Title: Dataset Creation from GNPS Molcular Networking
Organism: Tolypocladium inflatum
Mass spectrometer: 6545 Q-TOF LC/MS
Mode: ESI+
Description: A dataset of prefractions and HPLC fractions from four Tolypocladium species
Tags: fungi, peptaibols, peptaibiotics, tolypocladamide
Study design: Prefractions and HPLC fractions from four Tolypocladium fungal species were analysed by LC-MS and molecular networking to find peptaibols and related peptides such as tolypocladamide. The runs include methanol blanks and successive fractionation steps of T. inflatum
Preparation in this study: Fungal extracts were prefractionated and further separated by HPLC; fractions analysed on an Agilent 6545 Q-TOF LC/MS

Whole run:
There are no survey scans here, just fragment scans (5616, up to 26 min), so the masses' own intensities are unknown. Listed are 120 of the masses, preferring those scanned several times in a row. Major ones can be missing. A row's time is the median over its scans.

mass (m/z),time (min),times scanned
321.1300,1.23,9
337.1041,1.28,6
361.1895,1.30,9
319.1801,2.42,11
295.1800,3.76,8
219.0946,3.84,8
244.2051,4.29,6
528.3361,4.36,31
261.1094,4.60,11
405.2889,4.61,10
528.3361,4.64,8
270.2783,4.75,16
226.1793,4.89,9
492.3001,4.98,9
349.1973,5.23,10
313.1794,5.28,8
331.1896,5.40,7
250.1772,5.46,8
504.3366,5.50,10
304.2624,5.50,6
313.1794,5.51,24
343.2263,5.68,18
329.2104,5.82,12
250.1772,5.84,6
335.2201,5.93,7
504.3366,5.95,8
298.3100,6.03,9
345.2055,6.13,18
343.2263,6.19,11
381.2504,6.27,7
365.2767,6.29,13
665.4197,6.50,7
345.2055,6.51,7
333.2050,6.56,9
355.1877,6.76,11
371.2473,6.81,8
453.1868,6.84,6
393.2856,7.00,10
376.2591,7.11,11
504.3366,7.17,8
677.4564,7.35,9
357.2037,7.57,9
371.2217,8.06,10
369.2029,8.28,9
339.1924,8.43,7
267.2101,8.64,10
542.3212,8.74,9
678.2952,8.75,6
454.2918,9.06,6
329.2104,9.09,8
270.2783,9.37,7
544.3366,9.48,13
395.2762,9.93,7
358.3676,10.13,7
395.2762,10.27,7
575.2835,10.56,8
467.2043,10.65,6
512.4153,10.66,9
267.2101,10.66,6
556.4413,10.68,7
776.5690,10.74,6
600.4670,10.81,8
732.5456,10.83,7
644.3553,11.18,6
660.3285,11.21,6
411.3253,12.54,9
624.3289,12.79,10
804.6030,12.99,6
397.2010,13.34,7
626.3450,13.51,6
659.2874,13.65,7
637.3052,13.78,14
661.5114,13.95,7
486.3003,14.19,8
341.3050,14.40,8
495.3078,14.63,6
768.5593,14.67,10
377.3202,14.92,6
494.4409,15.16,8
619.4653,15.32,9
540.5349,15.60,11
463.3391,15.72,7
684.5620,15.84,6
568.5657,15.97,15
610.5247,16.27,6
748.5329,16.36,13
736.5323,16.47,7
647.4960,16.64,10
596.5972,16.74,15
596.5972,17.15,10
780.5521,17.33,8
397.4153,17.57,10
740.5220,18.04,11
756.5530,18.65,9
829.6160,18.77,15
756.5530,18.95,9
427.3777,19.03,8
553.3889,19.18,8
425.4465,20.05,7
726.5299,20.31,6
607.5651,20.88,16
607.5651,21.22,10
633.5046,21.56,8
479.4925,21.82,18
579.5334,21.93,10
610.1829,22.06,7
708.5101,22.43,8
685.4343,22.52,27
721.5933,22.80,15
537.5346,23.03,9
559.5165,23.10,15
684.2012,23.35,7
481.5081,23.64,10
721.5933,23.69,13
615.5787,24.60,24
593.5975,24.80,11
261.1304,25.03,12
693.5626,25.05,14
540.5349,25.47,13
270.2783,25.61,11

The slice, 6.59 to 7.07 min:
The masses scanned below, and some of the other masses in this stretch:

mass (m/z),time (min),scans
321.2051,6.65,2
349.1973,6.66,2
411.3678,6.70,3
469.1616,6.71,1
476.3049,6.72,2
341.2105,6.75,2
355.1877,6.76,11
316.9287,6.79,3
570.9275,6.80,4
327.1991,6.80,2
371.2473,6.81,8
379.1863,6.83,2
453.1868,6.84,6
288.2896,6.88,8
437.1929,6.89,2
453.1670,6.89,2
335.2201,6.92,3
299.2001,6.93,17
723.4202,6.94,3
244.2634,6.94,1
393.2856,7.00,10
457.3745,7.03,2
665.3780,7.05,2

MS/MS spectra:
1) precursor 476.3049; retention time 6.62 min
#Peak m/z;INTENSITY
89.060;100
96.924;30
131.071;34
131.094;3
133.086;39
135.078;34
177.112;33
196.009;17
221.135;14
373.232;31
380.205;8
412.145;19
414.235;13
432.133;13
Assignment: Tentatively decaethylene glycol, OCCOCCOCCOCCOCCOCCOCCOCCOCCOCCO (C20H42O11, [M+NH4]+). (p = 0.70).
Chance of each structure for C20H42O11 [M+NH4]+:
decaethylene glycol, OCCOCCOCCOCCOCCOCCOCCOCCOCCOCCO (0.70)
other (0.30)
Assigned peaks:
89.060 C4H9O2+
131.071 C6H11O3+
133.086 C6H13O3+
177.112 C8H17O4+
196.009 C4H6NO8+

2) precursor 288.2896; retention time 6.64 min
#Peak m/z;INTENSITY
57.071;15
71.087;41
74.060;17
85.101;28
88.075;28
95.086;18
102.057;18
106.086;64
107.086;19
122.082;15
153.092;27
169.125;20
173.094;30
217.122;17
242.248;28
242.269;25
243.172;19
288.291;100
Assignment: Best ion formula, uncertain: C17H38NO2+.

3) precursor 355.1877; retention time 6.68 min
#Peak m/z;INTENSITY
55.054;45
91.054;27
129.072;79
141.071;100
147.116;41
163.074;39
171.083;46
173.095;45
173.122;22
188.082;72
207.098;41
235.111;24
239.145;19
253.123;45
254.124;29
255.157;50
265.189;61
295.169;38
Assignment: Best ion formula, uncertain: C20H28NaO4+.

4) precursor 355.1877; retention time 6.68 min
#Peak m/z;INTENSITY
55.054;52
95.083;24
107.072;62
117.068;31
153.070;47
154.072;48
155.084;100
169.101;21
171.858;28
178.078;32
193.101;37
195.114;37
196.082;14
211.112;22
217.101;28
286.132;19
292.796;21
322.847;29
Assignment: Best ion formula, uncertain: C20H28NaO4+. A better scan would help confirm this. (p = 0.70).
Chance of each structure for C20H28O4 [M+Na]+:
Carnosic acid, CC(C)c1cc2c(c(O)c1O)C1(C(=O)O)CCCC(C)(C)C1CC2 (0.19)
other (0.81)
Assigned peaks:
55.054 C4H7+
153.070 C12H9+
155.084 C12H11+
169.101 C13H13+
178.078 C14H10+•
193.101 C15H13+
211.112 C15H15O+
217.101 C17H13+

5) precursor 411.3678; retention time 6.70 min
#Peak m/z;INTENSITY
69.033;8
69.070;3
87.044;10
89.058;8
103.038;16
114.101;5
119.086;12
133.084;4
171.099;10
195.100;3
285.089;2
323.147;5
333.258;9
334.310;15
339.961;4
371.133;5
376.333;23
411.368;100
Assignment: Fragments with one fitting formula: 87.044 C4H7O2+, 69.070 C5H9+.

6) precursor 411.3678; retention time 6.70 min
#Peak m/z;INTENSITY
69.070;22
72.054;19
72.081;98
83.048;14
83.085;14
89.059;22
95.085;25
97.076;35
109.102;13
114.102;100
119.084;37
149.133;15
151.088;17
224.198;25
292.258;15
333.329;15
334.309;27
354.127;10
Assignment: Fragments with one fitting formula: 114.102 C5H12N3+, 97.076 C5H9N2+, 95.085 C7H11+, 72.081 C4H10N+, 69.070 C5H9+.

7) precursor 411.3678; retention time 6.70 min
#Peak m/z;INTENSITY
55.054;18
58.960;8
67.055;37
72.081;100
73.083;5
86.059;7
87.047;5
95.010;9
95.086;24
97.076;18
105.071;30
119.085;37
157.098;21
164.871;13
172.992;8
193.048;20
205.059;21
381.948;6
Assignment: Fragments with one fitting formula: 119.085 C9H11+, 97.076 C5H9N2+, 95.086 C7H11+, 72.081 C4H10N+, 55.054 C4H7+.

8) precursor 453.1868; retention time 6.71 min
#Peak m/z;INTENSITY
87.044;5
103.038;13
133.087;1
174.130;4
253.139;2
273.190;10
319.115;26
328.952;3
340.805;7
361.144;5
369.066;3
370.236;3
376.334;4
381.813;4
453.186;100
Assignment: Fragments with one fitting formula: 103.038 C4H7O3+, 87.044 C4H7O2+.

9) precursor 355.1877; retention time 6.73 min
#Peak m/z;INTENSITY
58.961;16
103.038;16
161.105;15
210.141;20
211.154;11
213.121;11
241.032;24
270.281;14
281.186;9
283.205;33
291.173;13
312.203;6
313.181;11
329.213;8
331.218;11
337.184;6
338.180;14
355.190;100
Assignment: Neutral losses: CH2O2 + H2O to 291.173.

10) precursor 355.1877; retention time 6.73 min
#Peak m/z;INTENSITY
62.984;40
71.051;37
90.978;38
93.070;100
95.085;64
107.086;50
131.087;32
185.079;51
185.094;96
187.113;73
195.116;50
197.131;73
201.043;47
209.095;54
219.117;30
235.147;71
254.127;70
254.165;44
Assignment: Best ion formula, uncertain: C20H28NaO4+. A better scan would help confirm this. (p = 0.70).
Chance of each structure for C20H28O4 [M+Na]+:
Carnosic acid, CC(C)c1cc2c(c(O)c1O)C1(C(=O)O)CCCC(C)(C)C1CC2 (0.19)
other (0.81)
Assigned peaks:
62.984 C2NaO+
93.070 C7H9+
95.085 C7H11+
107.086 C8H11+
185.079 C7H14NaO4+
185.094 C11H14NaO+
195.116 C15H15+
219.117 C17H15+
254.127 C15H19NaO2+•
254.165 C18H22O+•

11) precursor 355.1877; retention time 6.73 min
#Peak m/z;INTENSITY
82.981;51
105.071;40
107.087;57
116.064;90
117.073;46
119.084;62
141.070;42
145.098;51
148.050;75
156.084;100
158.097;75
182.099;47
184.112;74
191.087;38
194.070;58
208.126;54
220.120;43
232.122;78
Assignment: Best ion formula, uncertain: C20H28NaO4+. A better scan would help confirm this. Some main peaks are unassigned, so the spectrum may be mixed.

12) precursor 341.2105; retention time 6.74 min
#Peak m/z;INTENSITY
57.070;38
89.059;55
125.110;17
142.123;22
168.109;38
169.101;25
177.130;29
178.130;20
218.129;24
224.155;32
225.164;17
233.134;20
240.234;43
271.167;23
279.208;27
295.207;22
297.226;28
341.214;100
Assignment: Fragments with one fitting formula: 169.101 C13H13+, 142.123 C8H16NO+, 89.059 C4H9O2+, 57.070 C4H9+.

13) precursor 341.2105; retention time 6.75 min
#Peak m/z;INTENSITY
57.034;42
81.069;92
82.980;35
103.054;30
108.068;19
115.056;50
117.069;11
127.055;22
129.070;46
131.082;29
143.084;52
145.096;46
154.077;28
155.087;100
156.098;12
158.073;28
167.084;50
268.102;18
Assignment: Best ion formula, uncertain: C22H29O3+.

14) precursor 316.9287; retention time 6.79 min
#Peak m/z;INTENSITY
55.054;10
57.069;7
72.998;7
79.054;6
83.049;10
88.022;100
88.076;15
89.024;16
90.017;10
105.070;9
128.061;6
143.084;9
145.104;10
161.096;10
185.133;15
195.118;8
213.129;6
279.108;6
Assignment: Fragments with one fitting formula: 88.076 C4H10NO+, 83.049 C5H7O+, 55.054 C4H7+.

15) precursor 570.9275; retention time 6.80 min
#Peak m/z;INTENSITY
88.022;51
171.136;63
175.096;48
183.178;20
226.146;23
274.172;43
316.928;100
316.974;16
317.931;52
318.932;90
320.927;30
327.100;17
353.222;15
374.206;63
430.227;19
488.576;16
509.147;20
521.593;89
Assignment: Reads as inorganic or metal-containing ion. A better scan would help confirm this. (p = 0.78)

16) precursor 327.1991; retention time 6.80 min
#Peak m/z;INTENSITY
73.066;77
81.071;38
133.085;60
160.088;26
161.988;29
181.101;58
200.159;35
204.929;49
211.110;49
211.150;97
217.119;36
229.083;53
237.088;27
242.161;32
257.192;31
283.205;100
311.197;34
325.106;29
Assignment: Fragments with one fitting formula: 133.085 C6H13O3+.

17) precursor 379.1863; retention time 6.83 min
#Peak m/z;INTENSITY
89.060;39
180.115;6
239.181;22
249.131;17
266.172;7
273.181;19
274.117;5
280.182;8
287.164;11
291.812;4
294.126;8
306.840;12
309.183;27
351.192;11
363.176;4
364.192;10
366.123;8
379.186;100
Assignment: Neutral losses: CO to 351.192. Fragments with one fitting formula: 89.060 C4H9O2+.

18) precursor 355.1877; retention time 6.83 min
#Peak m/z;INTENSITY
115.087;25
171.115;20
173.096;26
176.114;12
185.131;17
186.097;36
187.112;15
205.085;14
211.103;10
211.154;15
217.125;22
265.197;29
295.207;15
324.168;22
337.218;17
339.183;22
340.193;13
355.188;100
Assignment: Best ion formula, uncertain: C20H28NaO4+. A better scan would help confirm this.

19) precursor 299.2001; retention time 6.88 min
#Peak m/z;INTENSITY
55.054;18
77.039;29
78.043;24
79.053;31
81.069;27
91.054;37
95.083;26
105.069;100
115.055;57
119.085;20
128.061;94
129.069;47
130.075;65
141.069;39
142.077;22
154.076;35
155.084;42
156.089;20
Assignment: Composition C20H27O2+; not identified further. (p = 1.00).
Assigned peaks:
55.054 C4H7+
77.039 C6H5+
79.053 C6H7+
81.069 C6H9+
91.054 C7H7+
105.069 C8H9+
115.055 C9H7+
119.085 C9H11+
128.061 C10H8+•
141.069 C11H9+
142.077 C11H10+•
155.084 C12H11+

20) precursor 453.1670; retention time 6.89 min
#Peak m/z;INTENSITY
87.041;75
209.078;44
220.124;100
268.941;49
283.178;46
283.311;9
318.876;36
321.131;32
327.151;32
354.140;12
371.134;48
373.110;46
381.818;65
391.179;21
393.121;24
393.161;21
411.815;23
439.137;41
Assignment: Best ion formula, uncertain: C24H30KO6+. Another ion of the same compound would help confirm this.

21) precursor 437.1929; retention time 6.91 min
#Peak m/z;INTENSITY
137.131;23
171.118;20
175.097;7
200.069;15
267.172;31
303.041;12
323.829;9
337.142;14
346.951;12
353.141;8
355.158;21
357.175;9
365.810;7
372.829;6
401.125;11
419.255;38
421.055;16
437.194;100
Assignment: Best ion formula, uncertain: C24H30NaO6+. Another ion of the same compound would help confirm this.

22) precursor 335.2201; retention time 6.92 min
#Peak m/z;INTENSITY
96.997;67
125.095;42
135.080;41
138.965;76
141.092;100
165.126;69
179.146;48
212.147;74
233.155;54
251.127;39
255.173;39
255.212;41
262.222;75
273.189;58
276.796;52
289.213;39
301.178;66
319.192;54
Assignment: Fragments with one fitting formula: 135.080 C9H11O+.

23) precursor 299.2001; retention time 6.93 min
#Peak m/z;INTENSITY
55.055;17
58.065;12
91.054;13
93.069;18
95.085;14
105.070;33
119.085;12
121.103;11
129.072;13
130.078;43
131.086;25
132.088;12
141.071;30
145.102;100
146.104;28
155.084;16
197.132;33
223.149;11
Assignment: Composition C20H27O2+; not identified further.

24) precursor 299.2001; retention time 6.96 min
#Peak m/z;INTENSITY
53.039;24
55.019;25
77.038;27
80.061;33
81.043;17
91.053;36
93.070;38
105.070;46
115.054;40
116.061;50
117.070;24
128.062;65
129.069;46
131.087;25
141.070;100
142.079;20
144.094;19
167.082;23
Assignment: Composition C20H27O2+; not identified further. (p = 1.00).
Assigned peaks:
53.039 C4H5+
77.038 C6H5+
91.053 C7H7+
93.070 C7H9+
105.070 C8H9+
115.054 C9H7+
117.070 C9H9+
128.062 C10H8+•
129.069 C10H9+
141.070 C11H9+
144.094 C11H12+•

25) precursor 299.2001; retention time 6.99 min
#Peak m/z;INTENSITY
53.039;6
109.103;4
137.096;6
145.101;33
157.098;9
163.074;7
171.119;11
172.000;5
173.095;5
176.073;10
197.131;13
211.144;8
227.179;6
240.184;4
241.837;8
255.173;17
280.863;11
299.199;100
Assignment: Best ion formula, uncertain: C20H27O2+.

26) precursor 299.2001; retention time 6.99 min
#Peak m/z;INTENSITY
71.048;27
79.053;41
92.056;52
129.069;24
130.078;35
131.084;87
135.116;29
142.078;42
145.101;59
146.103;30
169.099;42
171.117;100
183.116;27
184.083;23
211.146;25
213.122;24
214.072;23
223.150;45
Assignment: Composition C20H27O2+; not identified further.

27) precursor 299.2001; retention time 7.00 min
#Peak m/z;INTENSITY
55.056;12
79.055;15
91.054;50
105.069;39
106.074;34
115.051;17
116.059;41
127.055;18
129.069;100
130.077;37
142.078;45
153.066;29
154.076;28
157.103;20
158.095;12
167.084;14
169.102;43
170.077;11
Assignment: Composition C20H27O2+; not identified further. (p = 0.93).
Assigned peaks:
91.054 C7H7+
129.069 C10H9+
130.077 C10H10+•
142.078 C11H10+•
167.084 C13H11+
169.102 C13H13+

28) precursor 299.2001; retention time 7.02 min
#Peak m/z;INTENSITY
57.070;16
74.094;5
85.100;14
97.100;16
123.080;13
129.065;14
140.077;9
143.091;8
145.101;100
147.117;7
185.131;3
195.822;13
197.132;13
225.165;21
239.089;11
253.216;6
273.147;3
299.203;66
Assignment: Fragments with one fitting formula: 145.101 C11H13+, 123.080 C8H11O+. Ranked ion formulas (unconfirmed): C20H27O2+ 0.08.

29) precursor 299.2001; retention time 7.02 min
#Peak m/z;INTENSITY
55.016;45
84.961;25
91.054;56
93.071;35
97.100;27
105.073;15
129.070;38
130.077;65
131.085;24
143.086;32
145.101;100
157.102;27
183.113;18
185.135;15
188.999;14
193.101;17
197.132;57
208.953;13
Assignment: Composition C20H27O2+; not identified further. (p = 0.93).
Assigned peaks:
91.054 C7H7+
93.071 C7H9+
129.070 C10H9+
130.077 C10H10+•
131.085 C10H11+
145.101 C11H13+
197.132 C15H17+

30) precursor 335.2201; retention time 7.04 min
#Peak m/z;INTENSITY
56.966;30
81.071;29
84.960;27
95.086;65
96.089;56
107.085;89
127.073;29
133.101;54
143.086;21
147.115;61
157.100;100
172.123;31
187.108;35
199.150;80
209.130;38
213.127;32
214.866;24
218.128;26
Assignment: Best ion formula, uncertain: C20H31O4+. A better scan would help confirm this.

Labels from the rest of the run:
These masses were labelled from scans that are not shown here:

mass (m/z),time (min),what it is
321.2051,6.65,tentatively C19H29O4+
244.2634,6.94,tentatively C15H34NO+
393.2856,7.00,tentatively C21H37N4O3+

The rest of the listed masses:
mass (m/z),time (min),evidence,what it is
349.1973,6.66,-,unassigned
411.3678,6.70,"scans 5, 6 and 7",unassigned
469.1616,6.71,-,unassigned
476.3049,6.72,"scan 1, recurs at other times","tentatively decaethylene glycol, C20H42O11 [M+NH4]+, usually a lab contaminant (perhaps background, or a peak's tail)"
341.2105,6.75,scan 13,tentatively C22H29O3+
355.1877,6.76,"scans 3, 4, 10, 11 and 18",tentatively C20H28NaO4+
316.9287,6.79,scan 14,unassigned
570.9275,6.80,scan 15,probably an inorganic or metal-containing ion
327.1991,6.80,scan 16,unassigned
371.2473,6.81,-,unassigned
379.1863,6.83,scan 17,unassigned
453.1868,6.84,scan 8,unassigned
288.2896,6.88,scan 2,tentatively C17H38NO2+
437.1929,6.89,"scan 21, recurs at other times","tentatively C24H30NaO6+ (perhaps background, or a peak's tail)"
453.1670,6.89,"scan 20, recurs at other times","tentatively C24H30KO6+ (perhaps background, or a peak's tail)"
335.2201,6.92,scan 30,tentatively C20H31O4+
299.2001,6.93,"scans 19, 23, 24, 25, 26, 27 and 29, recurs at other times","C20H27O2+ (perhaps background, or a peak's tail)"
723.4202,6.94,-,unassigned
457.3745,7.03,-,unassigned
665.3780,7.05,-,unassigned